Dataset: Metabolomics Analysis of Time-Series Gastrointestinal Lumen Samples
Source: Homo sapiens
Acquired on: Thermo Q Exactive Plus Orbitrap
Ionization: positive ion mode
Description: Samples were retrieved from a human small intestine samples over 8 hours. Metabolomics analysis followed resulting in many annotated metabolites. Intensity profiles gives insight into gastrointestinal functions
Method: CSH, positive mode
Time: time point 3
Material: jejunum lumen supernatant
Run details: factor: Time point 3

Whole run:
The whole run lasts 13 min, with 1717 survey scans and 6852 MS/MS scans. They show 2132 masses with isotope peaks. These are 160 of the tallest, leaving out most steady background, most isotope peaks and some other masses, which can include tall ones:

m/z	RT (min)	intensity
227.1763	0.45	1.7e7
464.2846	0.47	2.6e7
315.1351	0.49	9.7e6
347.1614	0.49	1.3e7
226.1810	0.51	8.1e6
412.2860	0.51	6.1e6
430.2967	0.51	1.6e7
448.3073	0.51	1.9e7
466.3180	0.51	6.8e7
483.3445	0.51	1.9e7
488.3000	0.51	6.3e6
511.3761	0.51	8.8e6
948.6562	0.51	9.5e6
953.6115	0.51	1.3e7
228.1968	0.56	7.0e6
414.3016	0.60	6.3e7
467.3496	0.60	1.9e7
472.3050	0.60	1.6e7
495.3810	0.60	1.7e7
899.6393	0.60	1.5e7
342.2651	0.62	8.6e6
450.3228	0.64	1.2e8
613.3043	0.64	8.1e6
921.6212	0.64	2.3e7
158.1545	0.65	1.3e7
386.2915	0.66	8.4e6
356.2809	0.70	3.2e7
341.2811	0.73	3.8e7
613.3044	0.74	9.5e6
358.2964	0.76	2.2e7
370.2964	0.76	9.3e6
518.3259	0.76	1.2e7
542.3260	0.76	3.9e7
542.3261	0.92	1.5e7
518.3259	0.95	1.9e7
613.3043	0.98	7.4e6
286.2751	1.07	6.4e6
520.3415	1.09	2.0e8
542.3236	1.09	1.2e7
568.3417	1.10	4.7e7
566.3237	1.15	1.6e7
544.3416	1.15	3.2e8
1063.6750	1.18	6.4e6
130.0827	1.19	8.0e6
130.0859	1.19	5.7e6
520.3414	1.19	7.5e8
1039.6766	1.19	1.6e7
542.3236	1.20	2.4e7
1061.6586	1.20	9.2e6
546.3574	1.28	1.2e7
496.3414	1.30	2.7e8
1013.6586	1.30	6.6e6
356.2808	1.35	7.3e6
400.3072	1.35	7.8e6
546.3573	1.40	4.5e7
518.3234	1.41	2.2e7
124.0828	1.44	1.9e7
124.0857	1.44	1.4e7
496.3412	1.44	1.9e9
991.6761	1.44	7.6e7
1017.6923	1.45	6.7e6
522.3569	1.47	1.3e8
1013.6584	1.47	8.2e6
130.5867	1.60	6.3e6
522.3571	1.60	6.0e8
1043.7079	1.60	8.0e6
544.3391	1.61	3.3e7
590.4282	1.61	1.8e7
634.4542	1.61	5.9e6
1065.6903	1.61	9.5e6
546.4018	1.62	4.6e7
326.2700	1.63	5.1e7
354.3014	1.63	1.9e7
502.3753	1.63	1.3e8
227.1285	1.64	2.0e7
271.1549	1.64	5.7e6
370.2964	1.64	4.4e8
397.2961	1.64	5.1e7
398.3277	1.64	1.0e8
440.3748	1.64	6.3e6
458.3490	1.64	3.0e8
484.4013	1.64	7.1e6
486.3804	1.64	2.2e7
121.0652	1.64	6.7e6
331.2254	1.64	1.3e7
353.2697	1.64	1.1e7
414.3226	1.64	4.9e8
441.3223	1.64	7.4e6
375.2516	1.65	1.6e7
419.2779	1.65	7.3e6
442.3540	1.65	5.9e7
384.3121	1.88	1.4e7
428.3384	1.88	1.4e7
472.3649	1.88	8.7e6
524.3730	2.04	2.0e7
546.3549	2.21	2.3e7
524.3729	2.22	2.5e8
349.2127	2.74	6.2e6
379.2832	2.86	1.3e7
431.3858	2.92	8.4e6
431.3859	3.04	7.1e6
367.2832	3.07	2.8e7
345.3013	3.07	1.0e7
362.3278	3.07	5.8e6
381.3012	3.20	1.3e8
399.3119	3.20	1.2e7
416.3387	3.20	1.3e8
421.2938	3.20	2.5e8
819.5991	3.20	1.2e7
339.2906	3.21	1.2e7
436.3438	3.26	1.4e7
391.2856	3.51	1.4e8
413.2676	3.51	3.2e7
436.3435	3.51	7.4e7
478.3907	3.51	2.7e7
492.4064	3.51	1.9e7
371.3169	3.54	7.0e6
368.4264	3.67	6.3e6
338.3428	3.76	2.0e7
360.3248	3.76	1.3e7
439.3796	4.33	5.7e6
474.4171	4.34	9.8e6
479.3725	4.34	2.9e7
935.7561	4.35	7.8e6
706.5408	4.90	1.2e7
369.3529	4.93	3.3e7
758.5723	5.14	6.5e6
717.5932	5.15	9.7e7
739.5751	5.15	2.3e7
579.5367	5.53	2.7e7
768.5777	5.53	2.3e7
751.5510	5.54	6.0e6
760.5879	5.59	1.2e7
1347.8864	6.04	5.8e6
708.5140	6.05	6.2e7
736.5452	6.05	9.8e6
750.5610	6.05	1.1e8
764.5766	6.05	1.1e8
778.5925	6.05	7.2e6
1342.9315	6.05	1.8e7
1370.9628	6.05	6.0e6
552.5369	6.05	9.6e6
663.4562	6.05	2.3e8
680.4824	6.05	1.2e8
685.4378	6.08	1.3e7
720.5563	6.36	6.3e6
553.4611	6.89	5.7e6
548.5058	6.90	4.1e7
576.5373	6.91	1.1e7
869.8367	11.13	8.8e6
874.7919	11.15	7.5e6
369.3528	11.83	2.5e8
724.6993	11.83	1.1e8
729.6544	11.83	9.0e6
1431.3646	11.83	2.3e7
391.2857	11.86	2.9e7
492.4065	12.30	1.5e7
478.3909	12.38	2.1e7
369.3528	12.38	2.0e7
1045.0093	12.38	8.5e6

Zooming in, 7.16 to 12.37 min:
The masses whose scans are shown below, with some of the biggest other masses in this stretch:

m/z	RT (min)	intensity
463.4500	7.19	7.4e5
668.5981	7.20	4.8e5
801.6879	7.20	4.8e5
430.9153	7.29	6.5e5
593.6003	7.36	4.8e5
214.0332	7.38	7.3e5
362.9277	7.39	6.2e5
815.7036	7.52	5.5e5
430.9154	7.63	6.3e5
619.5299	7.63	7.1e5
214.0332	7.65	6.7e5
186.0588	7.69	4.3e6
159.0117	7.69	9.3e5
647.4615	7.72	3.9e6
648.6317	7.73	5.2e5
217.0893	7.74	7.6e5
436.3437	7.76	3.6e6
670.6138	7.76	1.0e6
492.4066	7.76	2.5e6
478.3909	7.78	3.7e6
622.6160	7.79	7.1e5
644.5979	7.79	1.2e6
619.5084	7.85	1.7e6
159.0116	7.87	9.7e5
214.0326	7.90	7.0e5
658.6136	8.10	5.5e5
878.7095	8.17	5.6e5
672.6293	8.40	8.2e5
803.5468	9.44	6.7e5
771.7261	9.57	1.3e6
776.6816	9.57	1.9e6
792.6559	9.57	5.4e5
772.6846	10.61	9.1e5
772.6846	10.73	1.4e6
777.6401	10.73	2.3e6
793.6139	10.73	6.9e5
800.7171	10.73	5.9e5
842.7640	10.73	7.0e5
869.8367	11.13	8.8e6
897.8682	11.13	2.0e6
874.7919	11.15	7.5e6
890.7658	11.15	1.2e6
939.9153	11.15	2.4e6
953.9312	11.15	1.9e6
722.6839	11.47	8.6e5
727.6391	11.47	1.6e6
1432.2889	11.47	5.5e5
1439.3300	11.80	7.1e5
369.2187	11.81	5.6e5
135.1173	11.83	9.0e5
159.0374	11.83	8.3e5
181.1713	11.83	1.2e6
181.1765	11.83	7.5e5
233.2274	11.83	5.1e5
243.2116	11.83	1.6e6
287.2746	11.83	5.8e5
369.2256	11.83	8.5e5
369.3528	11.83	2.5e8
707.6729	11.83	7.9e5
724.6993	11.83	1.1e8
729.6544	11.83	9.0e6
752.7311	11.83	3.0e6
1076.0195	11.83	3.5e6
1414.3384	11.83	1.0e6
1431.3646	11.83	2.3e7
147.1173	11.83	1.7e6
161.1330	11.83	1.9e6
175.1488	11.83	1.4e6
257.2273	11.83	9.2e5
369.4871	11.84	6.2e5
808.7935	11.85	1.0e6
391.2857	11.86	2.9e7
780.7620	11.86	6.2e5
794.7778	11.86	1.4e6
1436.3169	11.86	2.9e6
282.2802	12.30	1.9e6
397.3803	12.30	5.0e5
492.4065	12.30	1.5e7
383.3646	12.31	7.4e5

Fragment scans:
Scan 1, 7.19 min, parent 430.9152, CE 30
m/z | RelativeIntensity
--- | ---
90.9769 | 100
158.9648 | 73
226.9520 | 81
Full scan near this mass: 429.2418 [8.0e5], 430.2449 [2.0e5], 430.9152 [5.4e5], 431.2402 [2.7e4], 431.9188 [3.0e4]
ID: Reads as salt cluster ion. (p = 0.84)

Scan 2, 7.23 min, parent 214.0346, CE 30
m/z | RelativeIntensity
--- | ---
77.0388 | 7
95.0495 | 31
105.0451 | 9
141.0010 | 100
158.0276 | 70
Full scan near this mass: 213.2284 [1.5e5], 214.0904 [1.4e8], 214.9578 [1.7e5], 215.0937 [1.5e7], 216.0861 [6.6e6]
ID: No annotation. The spectrum may be mixed.

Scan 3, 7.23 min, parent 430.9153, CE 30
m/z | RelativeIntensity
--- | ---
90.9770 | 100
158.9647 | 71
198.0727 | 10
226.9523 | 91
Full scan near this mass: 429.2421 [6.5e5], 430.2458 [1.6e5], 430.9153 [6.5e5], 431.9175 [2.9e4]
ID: Reads as salt cluster ion. (p = 0.80)

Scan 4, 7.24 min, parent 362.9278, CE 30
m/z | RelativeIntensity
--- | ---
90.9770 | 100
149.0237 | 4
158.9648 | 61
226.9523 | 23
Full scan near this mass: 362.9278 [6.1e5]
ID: Reads as salt cluster ion. (p = 0.94)

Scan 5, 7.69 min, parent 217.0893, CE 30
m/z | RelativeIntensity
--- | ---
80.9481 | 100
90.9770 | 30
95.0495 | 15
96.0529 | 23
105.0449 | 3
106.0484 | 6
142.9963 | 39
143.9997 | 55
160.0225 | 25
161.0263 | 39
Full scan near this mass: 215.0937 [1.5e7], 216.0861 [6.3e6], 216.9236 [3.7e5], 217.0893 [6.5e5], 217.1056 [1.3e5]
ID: Mass differences fit C4H8 to 161.0263. Fragments with one fitting formula: 95.0495 C6H7O+.

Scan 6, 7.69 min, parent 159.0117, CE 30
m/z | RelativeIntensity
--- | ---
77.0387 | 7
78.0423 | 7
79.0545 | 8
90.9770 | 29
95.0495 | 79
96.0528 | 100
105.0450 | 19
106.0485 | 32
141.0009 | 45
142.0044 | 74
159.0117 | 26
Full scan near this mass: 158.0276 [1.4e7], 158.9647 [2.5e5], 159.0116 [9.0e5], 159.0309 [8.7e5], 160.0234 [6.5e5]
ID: Ion formula C6H7O3S+; adduct and structure open. Much of the strong signal is not assigned to this ion. The spectrum may be mixed.

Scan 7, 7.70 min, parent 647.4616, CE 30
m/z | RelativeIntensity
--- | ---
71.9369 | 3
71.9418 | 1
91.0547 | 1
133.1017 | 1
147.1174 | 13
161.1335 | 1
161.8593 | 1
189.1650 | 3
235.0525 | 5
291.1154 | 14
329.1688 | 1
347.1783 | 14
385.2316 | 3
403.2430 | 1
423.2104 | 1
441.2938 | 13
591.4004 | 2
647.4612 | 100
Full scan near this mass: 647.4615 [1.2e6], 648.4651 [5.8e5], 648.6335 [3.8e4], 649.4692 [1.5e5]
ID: [M+H]+ of C42H63O3P; best candidate, uncertain: Irgafos 168, CC(C)(C)c1ccc(OP(Oc2ccc(C(C)(C)C)cc2C(C)(C)C)Oc2ccc(C(C)(C)C)cc2C(C)(C)C)c(C(C)(C)C)c1. (p = 0.62). Likely class: Benzene and substituted derivatives.
Possible structures for C42H63O3P [M+H]+ (probability):
- Irgafos 168, CC(C)(C)c1ccc(OP(Oc2ccc(C(C)(C)C)cc2C(C)(C)C)Oc2ccc(C(C)(C)C)cc2C(C)(C)C)c(C(C)(C)C)c1: 0.62
- tris(3,5-ditert-butylphenyl) phosphite, CC(C)(C)c1cc(OP(Oc2cc(C(C)(C)C)cc(C(C)(C)C)c2)Oc2cc(C(C)(C)C)cc(C(C)(C)C)c2)cc(C(C)(C)C)c1: 0.04
- something else: 0.34
Peak assignments:
- 647.4612 C42H64O3P+ (precursor)
- 423.2104 C26H32O3P+
- 347.1783 C20H28O3P+
- 291.1154 C16H20O3P+
- 235.0525 C12H12O3P+
- 189.1650 C14H21+
- 161.1335 C12H17+
- 147.1174 C11H15+
- 133.1017 C10H13+
- 91.0547 C7H7+

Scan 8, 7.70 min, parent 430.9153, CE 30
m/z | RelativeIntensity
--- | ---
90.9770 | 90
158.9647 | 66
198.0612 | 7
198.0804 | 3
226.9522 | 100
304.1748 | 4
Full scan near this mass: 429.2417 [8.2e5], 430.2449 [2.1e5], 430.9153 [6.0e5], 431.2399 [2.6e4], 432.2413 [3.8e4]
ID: Reads as salt cluster ion. (p = 0.80)

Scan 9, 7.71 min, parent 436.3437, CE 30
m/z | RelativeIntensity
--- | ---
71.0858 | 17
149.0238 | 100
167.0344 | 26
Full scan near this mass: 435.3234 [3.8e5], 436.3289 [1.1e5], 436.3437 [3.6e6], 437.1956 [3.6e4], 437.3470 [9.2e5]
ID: Likely formula C26H42O4 ([M+NH4]+, ion C26H46NO4+). (p = 0.93). Likely class: Benzene and substituted derivatives.
Possible structures for C26H42O4 [M+NH4]+ (probability):
- Dinonyl phthalate, CCCCCCCCCOC(=O)c1ccccc1C(=O)OCCCCCCCCC: 0.11
- Octyl decyl phthalate, CCCCCCCCCCOC(=O)c1ccccc1C(=O)OCCCCCCCC: 0.05
- 1-O-heptyl 2-O-undecyl benzene-1,2-dicarboxylate, CCCCCCCCCCCOC(=O)c1ccccc1C(=O)OCCCCCCC: 0.04
- bis(2-ethylheptyl) benzene-1,2-dicarboxylate, CCCCCC(CC)COC(=O)c1ccccc1C(=O)OCC(CC)CCCCC: 0.03
- something else: 0.77
Peak assignments:
- 167.0344 C8H7O4+
- 149.0238 C8H5O3+
- 71.0858 C5H11+

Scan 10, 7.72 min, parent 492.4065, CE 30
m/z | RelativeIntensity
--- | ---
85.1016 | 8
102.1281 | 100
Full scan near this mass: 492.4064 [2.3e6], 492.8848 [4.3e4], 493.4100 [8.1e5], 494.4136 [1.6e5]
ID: Ion formula probably C30H54NO4+. (p = 0.69).
Peak assignments:
- 102.1281 C6H16N+
- 85.1016 C6H13+

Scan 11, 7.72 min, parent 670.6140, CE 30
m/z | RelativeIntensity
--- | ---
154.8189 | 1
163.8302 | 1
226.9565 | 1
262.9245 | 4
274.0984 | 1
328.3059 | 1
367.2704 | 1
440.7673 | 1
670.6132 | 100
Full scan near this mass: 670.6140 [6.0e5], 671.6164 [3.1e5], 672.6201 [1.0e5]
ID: Reads as inorganic or metal-containing ion. (p = 0.65)

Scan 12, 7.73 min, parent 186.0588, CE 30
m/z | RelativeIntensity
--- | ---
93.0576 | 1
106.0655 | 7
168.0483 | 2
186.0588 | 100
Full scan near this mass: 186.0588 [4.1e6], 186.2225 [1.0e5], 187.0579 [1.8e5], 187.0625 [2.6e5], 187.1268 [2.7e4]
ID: Ion formula probably C8H12NO2S+. The call may need more than this one scan. (p = 0.84).
Peak assignments:
- 186.0588 C8H12NO2S+ (precursor)
- 168.0483 C8H10NOS+ (H2O lost)
- 106.0655 C7H8N+ (CH4O2S lost)
- 93.0576 C6H7N+•

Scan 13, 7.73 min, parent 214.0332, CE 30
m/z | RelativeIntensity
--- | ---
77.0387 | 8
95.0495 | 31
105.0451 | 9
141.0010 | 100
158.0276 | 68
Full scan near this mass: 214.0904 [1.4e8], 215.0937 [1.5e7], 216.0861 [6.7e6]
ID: Not annotated. The spectrum may be mixed.

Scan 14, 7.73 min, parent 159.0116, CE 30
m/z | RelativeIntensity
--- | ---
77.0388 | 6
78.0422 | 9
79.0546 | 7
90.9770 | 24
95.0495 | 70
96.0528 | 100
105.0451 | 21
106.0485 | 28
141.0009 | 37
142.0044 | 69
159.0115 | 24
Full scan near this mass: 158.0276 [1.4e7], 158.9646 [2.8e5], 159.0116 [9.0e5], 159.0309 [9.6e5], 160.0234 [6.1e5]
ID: Ion formula C6H7O3S+; adduct and structure open. Much of the strong signal is not assigned to this ion. The spectrum may be mixed.

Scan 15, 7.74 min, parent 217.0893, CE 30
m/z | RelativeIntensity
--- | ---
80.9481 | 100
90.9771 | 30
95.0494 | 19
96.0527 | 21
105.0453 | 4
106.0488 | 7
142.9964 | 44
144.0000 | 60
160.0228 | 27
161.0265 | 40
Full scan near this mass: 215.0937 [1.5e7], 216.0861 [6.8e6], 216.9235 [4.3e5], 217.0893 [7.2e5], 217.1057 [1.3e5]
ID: Mass differences fit C4H8 to 161.0265. Fragments with one fitting formula: 95.0494 C6H7O+.

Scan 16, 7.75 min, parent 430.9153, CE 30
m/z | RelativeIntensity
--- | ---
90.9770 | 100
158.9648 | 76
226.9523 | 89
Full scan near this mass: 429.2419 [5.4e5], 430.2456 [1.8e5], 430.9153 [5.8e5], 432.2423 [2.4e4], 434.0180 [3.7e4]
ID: Reads as salt cluster ion. (p = 0.84)

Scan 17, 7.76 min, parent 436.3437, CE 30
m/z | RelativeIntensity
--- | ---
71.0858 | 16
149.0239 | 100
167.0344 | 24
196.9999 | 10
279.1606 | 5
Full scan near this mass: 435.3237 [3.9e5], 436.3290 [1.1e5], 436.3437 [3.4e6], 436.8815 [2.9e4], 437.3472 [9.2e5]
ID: Likely formula C26H42O4 ([M+NH4]+, ion C26H46NO4+). (p = 0.93).
Possible structures for C26H42O4 [M+NH4]+ (probability):
- Dinonyl phthalate, CCCCCCCCCOC(=O)c1ccccc1C(=O)OCCCCCCCCC: 0.11
- Octyl decyl phthalate, CCCCCCCCCCOC(=O)c1ccccc1C(=O)OCCCCCCCC: 0.05
- 1-O-heptyl 2-O-undecyl benzene-1,2-dicarboxylate, CCCCCCCCCCCOC(=O)c1ccccc1C(=O)OCCCCCCC: 0.04
- bis(2-ethylheptyl) benzene-1,2-dicarboxylate, CCCCCC(CC)COC(=O)c1ccccc1C(=O)OCC(CC)CCCCC: 0.03
- something else: 0.77
Peak assignments:
- 279.1606 C16H23O4+ (C10H23N lost)
- 167.0344 C8H7O4+
- 149.0239 C8H5O3+
- 71.0858 C5H11+

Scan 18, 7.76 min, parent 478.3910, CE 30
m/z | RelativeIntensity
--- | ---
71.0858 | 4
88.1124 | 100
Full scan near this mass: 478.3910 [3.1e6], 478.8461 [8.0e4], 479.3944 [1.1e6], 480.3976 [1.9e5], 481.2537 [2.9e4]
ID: Ion formula probably C29H52NO4+. (p = 0.81).
Peak assignments:
- 88.1124 C5H14N+

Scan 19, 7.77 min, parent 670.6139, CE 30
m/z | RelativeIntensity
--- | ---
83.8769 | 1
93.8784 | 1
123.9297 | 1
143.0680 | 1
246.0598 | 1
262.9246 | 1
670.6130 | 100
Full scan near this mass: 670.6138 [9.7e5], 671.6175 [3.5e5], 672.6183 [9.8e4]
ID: Reads as inorganic or metal-containing ion. (p = 0.65)

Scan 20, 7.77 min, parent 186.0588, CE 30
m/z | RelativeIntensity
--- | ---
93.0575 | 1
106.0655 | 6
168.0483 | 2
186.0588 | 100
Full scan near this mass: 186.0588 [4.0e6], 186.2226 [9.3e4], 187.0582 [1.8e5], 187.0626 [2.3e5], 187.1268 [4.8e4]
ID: Ion formula probably C8H12NO2S+. The call may need more than this one scan. (p = 0.83).
Peak assignments:
- 186.0588 C8H12NO2S+ (precursor)
- 168.0483 C8H10NOS+ (H2O lost)
- 106.0655 C7H8N+ (CH4O2S lost)
- 93.0575 C6H7N+•

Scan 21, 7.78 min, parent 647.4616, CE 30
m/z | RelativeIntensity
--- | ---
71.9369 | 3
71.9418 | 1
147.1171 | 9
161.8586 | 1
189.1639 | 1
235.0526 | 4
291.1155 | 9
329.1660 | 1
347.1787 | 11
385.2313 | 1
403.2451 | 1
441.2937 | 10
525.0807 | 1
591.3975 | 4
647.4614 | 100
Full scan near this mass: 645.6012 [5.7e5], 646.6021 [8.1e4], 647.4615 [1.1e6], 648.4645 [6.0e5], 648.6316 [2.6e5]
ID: [M+H]+ of C42H63O3P; best candidate, uncertain: Irgafos 168, CC(C)(C)c1ccc(OP(Oc2ccc(C(C)(C)C)cc2C(C)(C)C)Oc2ccc(C(C)(C)C)cc2C(C)(C)C)c(C(C)(C)C)c1. (p = 0.62).
Possible structures for C42H63O3P [M+H]+ (probability):
- Irgafos 168, CC(C)(C)c1ccc(OP(Oc2ccc(C(C)(C)C)cc2C(C)(C)C)Oc2ccc(C(C)(C)C)cc2C(C)(C)C)c(C(C)(C)C)c1: 0.62
- tris(3,5-ditert-butylphenyl) phosphite, CC(C)(C)c1cc(OP(Oc2cc(C(C)(C)C)cc(C(C)(C)C)c2)Oc2cc(C(C)(C)C)cc(C(C)(C)C)c2)cc(C(C)(C)C)c1: 0.04
- something else: 0.34
Peak assignments:
- 647.4614 C42H64O3P+ (precursor)
- 591.3975 C38H56O3P+ (C4H8 lost)
- 347.1787 C20H28O3P+
- 291.1155 C16H20O3P+
- 235.0526 C12H12O3P+
- 189.1639 C14H21+
- 147.1171 C11H15+

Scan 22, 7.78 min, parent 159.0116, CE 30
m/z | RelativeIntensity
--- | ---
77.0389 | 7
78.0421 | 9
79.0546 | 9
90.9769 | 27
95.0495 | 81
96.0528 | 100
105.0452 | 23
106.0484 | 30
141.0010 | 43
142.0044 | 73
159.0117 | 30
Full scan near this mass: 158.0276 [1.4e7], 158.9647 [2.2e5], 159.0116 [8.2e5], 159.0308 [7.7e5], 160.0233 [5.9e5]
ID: Ion formula C6H7O3S+; adduct and structure open. Much of the strong signal is not assigned to this ion. The spectrum may be mixed.

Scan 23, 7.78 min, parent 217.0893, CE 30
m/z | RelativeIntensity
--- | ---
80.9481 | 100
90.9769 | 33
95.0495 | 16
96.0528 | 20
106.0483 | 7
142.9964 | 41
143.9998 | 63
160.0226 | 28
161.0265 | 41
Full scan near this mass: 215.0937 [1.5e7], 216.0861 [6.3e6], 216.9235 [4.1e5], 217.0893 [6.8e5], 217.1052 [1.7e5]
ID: Mass differences fit C4H8 to 161.0265. Fragments with one fitting formula: 95.0495 C6H7O+.

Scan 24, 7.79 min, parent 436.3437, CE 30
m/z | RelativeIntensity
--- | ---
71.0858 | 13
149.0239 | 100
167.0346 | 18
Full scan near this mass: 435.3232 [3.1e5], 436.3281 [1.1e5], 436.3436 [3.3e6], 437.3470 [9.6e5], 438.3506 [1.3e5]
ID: Likely formula C26H42O4 ([M+NH4]+, ion C26H46NO4+). (p = 0.93). Likely class: Benzene and substituted derivatives.
Possible structures for C26H42O4 [M+NH4]+ (probability):
- Dinonyl phthalate, CCCCCCCCCOC(=O)c1ccccc1C(=O)OCCCCCCCCC: 0.11
- Octyl decyl phthalate, CCCCCCCCCCOC(=O)c1ccccc1C(=O)OCCCCCCCC: 0.05
- 1-O-heptyl 2-O-undecyl benzene-1,2-dicarboxylate, CCCCCCCCCCCOC(=O)c1ccccc1C(=O)OCCCCCCC: 0.04
- bis(2-ethylheptyl) benzene-1,2-dicarboxylate, CCCCCC(CC)COC(=O)c1ccccc1C(=O)OCC(CC)CCCCC: 0.03
- something else: 0.77
Peak assignments:
- 167.0346 C8H7O4+
- 149.0239 C8H5O3+
- 71.0858 C5H11+

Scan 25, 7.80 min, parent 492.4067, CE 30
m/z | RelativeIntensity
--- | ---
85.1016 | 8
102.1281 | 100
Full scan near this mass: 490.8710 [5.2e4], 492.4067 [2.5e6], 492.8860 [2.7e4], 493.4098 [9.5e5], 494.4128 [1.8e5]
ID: Ion formula probably C30H54NO4+. (p = 0.81).
Peak assignments:
- 85.1016 C6H13+

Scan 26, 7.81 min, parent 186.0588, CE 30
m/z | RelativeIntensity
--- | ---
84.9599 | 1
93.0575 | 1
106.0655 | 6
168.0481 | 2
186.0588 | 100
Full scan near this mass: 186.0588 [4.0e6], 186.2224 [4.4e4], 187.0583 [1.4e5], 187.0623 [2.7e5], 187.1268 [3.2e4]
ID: Ion formula probably C8H12NO2S+. The call may need more than this one scan. (p = 0.81).
Peak assignments:
- 186.0588 C8H12NO2S+ (precursor)
- 168.0481 C8H10NOS+ (H2O lost)
- 106.0655 C7H8N+ (CH4O2S lost)
- 93.0575 C6H7N+•

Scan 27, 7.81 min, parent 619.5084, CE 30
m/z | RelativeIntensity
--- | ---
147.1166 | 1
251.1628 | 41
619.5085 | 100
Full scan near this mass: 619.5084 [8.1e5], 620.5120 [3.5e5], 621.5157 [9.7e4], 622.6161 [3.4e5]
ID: Ranked ion formulas (unconfirmed): C40H68NaO3+ 0.10.

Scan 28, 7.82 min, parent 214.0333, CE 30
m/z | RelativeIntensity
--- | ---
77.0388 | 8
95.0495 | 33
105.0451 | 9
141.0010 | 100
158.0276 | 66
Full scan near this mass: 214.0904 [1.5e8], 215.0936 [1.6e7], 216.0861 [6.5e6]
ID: No confident match or formula. The spectrum may be mixed.

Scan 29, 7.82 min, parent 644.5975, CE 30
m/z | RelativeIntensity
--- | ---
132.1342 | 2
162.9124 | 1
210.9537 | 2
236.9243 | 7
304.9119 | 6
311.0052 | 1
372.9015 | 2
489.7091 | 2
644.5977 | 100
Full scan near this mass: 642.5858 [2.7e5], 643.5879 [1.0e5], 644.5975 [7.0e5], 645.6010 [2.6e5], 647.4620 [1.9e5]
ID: Ion formula C40H79NNaO3+; adduct and structure open. Another ion of the same compound would help confirm this.

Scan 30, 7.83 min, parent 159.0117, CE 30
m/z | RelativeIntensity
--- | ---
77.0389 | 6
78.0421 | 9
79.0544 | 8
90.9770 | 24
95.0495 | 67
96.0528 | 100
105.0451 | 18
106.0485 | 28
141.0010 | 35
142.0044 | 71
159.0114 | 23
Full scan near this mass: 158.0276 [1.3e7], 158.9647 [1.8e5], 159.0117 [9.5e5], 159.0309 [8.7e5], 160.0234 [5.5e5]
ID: Ion formula C6H7O3S+; adduct and structure open. Much of the strong signal is not assigned to this ion. The spectrum may be mixed.

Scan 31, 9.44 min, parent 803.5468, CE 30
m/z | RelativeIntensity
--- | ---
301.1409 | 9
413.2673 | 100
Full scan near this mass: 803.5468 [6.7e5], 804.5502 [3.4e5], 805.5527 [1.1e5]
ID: Ion formula probably C48H76NaO8+. (p = 0.72).
Peak assignments:
- 413.2673 C24H38NaO4+

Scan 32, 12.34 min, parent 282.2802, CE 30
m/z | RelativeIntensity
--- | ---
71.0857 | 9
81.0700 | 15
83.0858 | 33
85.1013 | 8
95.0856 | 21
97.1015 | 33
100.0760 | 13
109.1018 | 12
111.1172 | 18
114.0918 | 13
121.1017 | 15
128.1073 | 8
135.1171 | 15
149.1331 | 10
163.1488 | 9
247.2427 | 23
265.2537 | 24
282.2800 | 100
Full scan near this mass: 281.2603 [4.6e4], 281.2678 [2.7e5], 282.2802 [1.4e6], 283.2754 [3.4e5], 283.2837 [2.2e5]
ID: Tentatively the lipid FA 18:1 amide (C18H35NO, [M+H]+). (p = 0.52).
Peak assignments:
- 282.2800 C18H36NO+ (precursor)
- 265.2537 C18H33O+ (NH3 lost)
- 247.2427 C18H31+ (H2O + NH3 lost)
- 149.1331 C11H17+
- 135.1171 C10H15+
- 128.1073 C7H14NO+ (C11H22 lost)
- 121.1017 C9H13+
- 114.0918 C6H12NO+ (C12H24 lost)
- 111.1172 C8H15+ (C10H21NO lost)
- 109.1018 C8H13+ (C10H23NO lost)
- 100.0760 C5H10NO+ (C13H26 lost)
- 97.1015 C7H13+ (C11H23NO lost)
- 95.0856 C7H11+ (C11H25NO lost)
- 85.1013 C6H13+ (C12H23NO lost)
- 83.0858 C6H11+ (C12H25NO lost)
- 81.0700 C6H9+
- 71.0857 C5H11+

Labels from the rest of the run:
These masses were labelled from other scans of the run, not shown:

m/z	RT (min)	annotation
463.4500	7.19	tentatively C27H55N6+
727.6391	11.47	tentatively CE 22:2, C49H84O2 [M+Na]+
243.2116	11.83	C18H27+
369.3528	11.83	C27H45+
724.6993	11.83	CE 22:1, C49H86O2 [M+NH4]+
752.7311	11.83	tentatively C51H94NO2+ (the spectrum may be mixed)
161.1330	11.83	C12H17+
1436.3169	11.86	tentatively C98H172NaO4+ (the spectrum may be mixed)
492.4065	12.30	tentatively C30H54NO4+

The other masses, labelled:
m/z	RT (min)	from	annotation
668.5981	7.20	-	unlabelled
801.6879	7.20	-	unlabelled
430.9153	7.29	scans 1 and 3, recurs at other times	probably a salt cluster ion (perhaps background, or a peak's tail)
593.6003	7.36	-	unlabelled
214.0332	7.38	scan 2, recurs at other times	unlabelled (perhaps background, or a peak's tail)
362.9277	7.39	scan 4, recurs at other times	probably a salt cluster ion (perhaps background, or a peak's tail)
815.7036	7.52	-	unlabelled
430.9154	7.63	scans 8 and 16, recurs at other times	probably a salt cluster ion (perhaps background, or a peak's tail)
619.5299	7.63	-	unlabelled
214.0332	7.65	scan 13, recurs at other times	unlabelled (perhaps background, or a peak's tail)
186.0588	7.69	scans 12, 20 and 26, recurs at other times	tentatively C8H12NO2S+ (perhaps background, or a peak's tail)
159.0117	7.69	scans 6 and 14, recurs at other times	probably C6H7O3S+ (the spectrum may be mixed) (perhaps background, or a peak's tail)
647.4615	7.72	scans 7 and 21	tentatively Irgafos 168, C42H63O3P [M+H]+, usually a lab contaminant
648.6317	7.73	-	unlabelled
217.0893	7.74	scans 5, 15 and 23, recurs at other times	unlabelled (perhaps background, or a peak's tail)
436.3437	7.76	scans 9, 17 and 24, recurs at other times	probably C26H42O4 [M+NH4]+ (perhaps background, or a peak's tail)
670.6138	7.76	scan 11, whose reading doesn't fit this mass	unlabelled
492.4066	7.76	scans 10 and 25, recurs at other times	tentatively C30H54NO4+ (perhaps background, or a peak's tail)
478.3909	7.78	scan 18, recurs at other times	tentatively C29H52NO4+ (perhaps background, or a peak's tail)
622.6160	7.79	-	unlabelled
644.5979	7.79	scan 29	probably C40H79NNaO3+
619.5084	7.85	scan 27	unlabelled
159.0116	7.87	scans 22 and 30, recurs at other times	probably C6H7O3S+ (the spectrum may be mixed) (perhaps background, or a peak's tail)
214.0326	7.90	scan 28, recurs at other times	unlabelled (perhaps background, or a peak's tail)
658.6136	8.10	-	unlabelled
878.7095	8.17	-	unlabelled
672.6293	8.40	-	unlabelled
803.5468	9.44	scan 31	tentatively C48H76NaO8+
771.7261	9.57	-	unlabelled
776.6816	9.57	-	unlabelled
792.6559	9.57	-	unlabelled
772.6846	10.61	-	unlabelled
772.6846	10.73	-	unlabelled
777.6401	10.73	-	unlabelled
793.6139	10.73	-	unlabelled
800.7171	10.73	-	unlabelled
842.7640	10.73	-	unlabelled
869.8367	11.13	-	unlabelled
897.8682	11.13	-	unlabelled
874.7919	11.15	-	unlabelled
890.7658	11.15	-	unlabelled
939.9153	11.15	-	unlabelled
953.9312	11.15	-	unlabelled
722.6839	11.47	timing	probably [M+NH4]+ of the molecule that gives 727.6391 (tentatively CE 22:2)
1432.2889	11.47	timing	probably [2M+Na]+ of the molecule that gives 727.6391 (tentatively CE 22:2)
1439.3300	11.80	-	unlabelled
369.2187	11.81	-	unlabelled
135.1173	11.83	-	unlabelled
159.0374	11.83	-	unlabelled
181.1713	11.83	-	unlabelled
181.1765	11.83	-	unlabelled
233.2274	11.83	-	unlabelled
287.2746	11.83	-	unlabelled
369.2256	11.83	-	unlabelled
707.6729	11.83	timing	probably [M+H]+ of the molecule that gives 724.6993 (CE 22:1)
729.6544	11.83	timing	probably [M+Na]+ of the molecule that gives 724.6993 (CE 22:1)
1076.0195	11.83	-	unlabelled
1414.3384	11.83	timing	probably [2M+H]+ of the molecule that gives 724.6993 (CE 22:1)
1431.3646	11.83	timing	probably [2M+NH4]+ of the molecule that gives 724.6993 (CE 22:1)
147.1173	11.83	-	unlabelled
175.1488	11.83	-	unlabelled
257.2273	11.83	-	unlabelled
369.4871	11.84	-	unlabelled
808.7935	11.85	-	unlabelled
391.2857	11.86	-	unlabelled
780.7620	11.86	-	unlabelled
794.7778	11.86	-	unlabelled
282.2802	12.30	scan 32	tentatively FA 18:1 amide, C18H35NO [M+H]+, usually a lab contaminant
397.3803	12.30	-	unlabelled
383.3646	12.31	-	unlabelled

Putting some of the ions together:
- At 11.47 min, 3 masses probably come from one molecule, tentatively CE 22:2 (C49H84O2): 727.6391 [M+Na]+, 722.6839 [M+NH4]+ and 1432.2889 [2M+Na]+.
- At 11.83 min, 5 masses probably come from one molecule, CE 22:1 (C49H86O2): 724.6993 [M+NH4]+, 707.6729 [M+H]+, 729.6544 [M+Na]+, 1414.3384 [2M+H]+ and 1431.3646 [2M+NH4]+.